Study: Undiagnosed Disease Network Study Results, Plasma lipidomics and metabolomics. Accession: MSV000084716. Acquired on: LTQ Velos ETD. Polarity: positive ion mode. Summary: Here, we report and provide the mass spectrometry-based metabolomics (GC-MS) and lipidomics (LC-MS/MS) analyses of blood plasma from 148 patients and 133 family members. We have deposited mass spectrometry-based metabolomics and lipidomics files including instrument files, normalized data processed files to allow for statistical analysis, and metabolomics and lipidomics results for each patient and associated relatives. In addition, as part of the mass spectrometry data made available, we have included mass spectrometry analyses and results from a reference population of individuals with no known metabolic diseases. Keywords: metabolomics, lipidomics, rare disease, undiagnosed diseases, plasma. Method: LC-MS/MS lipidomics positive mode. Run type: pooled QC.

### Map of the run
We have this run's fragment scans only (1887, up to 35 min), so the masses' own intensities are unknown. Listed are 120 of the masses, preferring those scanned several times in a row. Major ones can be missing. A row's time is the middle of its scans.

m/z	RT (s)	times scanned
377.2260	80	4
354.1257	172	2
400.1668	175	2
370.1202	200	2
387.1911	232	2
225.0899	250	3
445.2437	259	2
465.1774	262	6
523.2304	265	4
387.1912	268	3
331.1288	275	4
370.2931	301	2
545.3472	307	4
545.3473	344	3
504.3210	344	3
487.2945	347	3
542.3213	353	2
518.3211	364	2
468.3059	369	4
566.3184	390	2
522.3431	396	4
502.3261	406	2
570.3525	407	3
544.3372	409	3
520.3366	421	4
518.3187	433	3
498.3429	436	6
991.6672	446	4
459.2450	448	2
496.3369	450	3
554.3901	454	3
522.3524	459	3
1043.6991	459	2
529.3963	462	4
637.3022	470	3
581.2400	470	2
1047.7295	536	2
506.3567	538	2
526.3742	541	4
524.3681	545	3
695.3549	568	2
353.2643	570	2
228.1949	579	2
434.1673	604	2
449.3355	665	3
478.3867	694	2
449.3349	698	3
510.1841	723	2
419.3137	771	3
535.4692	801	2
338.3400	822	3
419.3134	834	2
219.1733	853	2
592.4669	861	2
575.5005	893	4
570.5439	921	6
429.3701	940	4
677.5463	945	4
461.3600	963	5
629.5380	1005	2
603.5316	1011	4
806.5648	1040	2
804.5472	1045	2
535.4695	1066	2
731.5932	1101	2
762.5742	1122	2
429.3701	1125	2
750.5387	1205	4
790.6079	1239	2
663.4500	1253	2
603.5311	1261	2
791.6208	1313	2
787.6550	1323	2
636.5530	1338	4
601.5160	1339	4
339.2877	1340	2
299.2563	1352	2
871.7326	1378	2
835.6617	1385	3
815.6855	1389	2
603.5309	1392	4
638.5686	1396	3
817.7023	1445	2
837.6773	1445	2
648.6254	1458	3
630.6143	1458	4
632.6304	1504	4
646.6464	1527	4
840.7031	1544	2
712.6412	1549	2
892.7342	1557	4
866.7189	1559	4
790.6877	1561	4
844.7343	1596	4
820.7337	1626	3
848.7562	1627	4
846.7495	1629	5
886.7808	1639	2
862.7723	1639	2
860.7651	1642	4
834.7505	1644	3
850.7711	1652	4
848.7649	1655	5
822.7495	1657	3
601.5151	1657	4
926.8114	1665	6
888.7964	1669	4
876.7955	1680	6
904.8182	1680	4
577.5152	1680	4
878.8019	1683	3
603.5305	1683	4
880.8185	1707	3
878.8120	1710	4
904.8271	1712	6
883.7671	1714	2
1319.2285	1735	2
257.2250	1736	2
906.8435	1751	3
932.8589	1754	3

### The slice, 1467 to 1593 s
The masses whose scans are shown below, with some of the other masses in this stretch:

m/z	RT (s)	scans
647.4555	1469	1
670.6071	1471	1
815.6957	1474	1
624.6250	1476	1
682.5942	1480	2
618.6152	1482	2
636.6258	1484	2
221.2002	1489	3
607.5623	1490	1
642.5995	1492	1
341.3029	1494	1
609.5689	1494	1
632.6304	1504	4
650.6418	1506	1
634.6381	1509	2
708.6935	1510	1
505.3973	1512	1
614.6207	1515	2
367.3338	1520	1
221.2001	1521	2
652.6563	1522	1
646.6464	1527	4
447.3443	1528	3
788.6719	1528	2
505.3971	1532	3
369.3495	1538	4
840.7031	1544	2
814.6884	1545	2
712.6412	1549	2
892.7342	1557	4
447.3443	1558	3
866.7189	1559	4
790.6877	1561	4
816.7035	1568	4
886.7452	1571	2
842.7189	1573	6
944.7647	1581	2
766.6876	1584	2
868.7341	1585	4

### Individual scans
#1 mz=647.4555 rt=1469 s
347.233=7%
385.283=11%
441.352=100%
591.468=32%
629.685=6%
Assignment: Ion formula C42H64O3P+; adduct and structure open. A better scan would help confirm this.

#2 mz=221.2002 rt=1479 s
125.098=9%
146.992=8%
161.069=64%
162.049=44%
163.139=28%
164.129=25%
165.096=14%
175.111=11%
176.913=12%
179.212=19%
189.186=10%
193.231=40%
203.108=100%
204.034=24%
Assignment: Best ion formula, uncertain: C14H25N2+. A better scan would help confirm this. Some main peaks are unassigned, so the spectrum may be mixed.

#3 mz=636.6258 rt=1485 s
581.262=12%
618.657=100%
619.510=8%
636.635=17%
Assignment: Best ion formula, uncertain: C41H82NO3+. Another ion of the same compound would help confirm this. Some main peaks are unassigned, so the spectrum may be mixed.

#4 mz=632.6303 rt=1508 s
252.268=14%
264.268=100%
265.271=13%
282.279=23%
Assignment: Ion formula C42H82NO2+; adduct and structure open. Confidence 1.00. Likely class: Sphingolipids.
Assigned peaks: 252.268 C17H34N+ | 264.268 C18H34N+ | 282.279 C18H36NO+

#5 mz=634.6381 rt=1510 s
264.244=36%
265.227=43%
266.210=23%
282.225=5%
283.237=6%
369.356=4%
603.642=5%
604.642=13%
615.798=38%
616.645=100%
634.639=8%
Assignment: Best ion formula, uncertain: C42H82NO2+. The selected precursor is its M+2 isotope peak.

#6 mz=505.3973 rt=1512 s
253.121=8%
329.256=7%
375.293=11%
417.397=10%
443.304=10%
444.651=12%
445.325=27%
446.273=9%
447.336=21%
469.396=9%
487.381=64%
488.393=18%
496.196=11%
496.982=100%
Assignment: Best ion formula, uncertain: C30H53N2O4+.

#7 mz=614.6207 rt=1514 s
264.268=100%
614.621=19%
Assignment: Probably Cer 42:1;O2, C42H83NO3, as [M+H-2H2O]+. Confidence 0.88.
Assigned peaks: 264.268 C18H34N+ | 614.621 C42H80NO+ (precursor)

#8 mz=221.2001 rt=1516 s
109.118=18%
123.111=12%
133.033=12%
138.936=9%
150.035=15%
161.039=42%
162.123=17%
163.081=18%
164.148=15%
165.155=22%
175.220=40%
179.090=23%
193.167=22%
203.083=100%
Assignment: No confident match or formula.

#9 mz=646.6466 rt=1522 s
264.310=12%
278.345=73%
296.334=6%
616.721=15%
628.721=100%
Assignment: Ion formula C43H84NO2+; adduct and structure open. A better scan would help confirm this. Some main peaks are unassigned, so the spectrum may be mixed.

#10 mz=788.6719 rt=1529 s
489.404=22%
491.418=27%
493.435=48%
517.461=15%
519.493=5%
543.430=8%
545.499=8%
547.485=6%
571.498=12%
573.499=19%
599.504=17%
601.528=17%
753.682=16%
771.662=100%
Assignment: Best ion formula, uncertain: C49H90NO6+.

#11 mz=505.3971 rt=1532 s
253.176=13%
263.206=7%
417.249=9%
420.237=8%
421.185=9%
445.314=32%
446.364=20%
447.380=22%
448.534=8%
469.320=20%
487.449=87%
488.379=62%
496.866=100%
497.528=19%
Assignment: Best ion formula, uncertain: C30H53N2O4+. A better scan would help confirm this.

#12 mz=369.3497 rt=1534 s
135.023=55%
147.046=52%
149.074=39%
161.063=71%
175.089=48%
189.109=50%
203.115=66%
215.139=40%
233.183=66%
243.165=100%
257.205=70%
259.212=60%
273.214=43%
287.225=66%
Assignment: Ion formula C27H45+; adduct and structure open. A better scan would help confirm this. Some main peaks are unassigned, so the spectrum may be mixed.

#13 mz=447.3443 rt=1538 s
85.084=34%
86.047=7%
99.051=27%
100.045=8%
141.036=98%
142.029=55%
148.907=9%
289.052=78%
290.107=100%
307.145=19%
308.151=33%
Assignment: Best ion formula, uncertain: C28H47O4+. A better scan would help confirm this. Some main peaks are unassigned, so the spectrum may be mixed.

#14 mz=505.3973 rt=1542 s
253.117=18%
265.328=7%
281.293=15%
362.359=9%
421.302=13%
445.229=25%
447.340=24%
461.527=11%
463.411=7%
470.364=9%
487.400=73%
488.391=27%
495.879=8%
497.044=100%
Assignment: Best ion formula, uncertain: C30H53N2O4+. A better scan would help confirm this.

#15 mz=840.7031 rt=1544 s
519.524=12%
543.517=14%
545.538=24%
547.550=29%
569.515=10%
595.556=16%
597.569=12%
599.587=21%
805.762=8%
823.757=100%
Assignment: Best ion formula, uncertain: C53H94NO6+.

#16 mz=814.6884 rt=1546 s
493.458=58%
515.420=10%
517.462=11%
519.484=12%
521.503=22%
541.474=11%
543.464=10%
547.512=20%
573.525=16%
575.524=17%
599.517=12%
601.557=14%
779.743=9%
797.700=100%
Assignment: Best ion formula, uncertain: C51H92NO6+.

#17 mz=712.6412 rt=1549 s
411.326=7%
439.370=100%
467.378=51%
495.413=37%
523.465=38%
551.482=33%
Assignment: Ion formula C43H86NO6+; adduct and structure open. Some main peaks are unassigned, so the spectrum may be mixed.

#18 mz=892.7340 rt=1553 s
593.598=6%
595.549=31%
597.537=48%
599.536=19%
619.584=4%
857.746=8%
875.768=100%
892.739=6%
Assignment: Best ion formula, uncertain: C57H98NO6+. Some main peaks are unassigned, so the spectrum may be mixed.

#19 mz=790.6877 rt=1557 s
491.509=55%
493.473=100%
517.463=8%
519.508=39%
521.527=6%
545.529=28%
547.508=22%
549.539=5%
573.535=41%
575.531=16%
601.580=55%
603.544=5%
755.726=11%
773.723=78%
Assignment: Ion formula C49H92NO6+; adduct and structure open. A better scan would help confirm this.

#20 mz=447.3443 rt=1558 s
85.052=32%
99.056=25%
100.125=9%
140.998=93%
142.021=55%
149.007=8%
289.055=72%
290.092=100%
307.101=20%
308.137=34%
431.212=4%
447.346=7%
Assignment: Best ion formula, uncertain: C28H47O4+. A better scan would help confirm this. Some main peaks are unassigned, so the spectrum may be mixed.

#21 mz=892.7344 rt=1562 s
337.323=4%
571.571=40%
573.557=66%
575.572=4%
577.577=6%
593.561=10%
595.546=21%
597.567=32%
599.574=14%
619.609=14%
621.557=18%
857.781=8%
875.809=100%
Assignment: Ion formula C57H98NO6+; adduct and structure open. A better scan would help confirm this.

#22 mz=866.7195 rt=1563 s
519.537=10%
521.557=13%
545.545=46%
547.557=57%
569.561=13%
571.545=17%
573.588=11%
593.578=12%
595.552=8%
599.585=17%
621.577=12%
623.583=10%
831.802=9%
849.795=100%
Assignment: Ion formula C55H96NO6+; adduct and structure open. A better scan would help confirm this.

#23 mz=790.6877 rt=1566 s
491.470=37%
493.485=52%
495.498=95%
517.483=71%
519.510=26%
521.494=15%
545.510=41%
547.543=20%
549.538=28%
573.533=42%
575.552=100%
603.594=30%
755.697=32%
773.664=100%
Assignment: Best ion formula, uncertain: C49H92NO6+. Confidence 0.61.
Assigned peaks: 517.483 C34H63NO2+• | 519.510 C35H67O2+ | 545.510 C33H69O5+ | 547.543 C37H71O2+ | 773.664 C49H89O6+ (NH3 lost)

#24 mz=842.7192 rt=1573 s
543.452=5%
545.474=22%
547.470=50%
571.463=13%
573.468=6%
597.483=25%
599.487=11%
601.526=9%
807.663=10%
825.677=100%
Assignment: Ion formula C53H96NO6+; adduct and structure open.

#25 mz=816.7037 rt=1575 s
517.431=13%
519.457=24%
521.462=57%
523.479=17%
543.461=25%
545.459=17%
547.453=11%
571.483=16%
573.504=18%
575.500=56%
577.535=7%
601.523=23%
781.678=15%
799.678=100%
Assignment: Best ion formula, uncertain: C51H94NO6+.

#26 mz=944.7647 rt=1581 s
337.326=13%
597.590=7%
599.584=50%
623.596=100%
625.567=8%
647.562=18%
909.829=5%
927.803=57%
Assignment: Best ion formula, uncertain: C61H102NO6+. Confidence 0.90. Likely class: Glycerolipids.
Assigned peaks: 623.596 C40H79O4+ | 625.567 C46H73+ | 647.562 C44H73NO2+•

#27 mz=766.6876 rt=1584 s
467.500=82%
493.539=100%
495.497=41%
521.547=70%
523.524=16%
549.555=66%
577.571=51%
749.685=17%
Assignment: Best ion formula, uncertain: C47H92NO6+. A better scan would help confirm this.

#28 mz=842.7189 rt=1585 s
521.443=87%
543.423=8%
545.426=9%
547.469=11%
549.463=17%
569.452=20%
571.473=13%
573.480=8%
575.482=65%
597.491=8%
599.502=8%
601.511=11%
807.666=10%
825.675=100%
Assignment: Ion formula C53H96NO6+; adduct and structure open. Some main peaks are unassigned, so the spectrum may be mixed.

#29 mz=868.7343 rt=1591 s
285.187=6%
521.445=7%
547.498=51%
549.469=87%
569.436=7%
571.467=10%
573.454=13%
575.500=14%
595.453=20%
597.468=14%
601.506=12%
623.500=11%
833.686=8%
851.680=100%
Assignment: Best ion formula, uncertain: C55H98NO6+.

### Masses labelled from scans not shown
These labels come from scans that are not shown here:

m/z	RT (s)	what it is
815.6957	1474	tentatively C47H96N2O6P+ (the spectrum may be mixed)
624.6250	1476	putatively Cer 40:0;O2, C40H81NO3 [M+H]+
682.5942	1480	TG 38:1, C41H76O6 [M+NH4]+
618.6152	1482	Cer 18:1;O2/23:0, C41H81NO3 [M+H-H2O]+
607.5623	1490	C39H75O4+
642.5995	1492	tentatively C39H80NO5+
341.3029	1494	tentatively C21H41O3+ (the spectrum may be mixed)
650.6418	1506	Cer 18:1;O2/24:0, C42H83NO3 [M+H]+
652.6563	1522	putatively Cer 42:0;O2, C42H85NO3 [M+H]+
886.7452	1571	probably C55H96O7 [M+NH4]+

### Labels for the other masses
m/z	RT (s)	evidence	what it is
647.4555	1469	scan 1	probably C42H64O3P+
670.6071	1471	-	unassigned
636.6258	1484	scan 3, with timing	probably [M+H]+ of the molecule that gives 618.6152 (Cer 18:1;O2/23:0)
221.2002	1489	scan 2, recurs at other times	tentatively C14H25N2+ (the spectrum may be mixed) (perhaps background, or a peak's tail)
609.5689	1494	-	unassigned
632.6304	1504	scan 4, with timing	probably [M+H-H2O]+ of the molecule that gives 650.6418 (Cer 18:1;O2/24:0)
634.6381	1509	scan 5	perhaps an isotope peak of C42H82NO2+
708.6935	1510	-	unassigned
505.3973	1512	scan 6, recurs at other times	tentatively C30H53N2O4+ (perhaps background, or a peak's tail)
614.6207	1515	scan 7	likely Cer 42:1;O2, C42H83NO3 [M+H-2H2O]+
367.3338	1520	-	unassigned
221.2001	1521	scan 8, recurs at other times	unassigned (perhaps background, or a peak's tail)
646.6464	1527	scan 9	probably C43H84NO2+ (the spectrum may be mixed)
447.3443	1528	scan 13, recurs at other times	tentatively C28H47O4+ (the spectrum may be mixed) (perhaps background, or a peak's tail)
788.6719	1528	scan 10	tentatively C49H90NO6+
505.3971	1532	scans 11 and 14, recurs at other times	tentatively C30H53N2O4+ (perhaps background, or a peak's tail)
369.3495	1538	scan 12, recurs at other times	probably C27H45+ (the spectrum may be mixed) (perhaps background, or a peak's tail)
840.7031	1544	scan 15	tentatively C53H94NO6+
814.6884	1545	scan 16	tentatively C51H92NO6+
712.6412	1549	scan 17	probably C43H86NO6+ (the spectrum may be mixed)
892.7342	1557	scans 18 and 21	tentatively C57H98NO6+ (the spectrum may be mixed)
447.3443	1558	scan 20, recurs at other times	tentatively C28H47O4+ (the spectrum may be mixed) (perhaps background, or a peak's tail)
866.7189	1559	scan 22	probably C55H96NO6+
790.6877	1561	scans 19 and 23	probably C49H92NO6+
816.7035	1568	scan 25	tentatively C51H94NO6+
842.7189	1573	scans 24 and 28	probably C53H96NO6+
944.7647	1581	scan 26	tentatively C61H102NO6+
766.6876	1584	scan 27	tentatively C47H92NO6+
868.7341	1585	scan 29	tentatively C55H98NO6+

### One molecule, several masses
- At 1482 s, 2 masses probably come from one molecule, Cer 18:1;O2/23:0 (C41H81NO3): 618.6152 [M+H-H2O]+ and 636.6258 [M+H]+.
- At 1506 s, 2 masses probably come from one molecule, Cer 18:1;O2/24:0 (C42H83NO3): 650.6418 [M+H]+ and 632.6304 [M+H-H2O]+.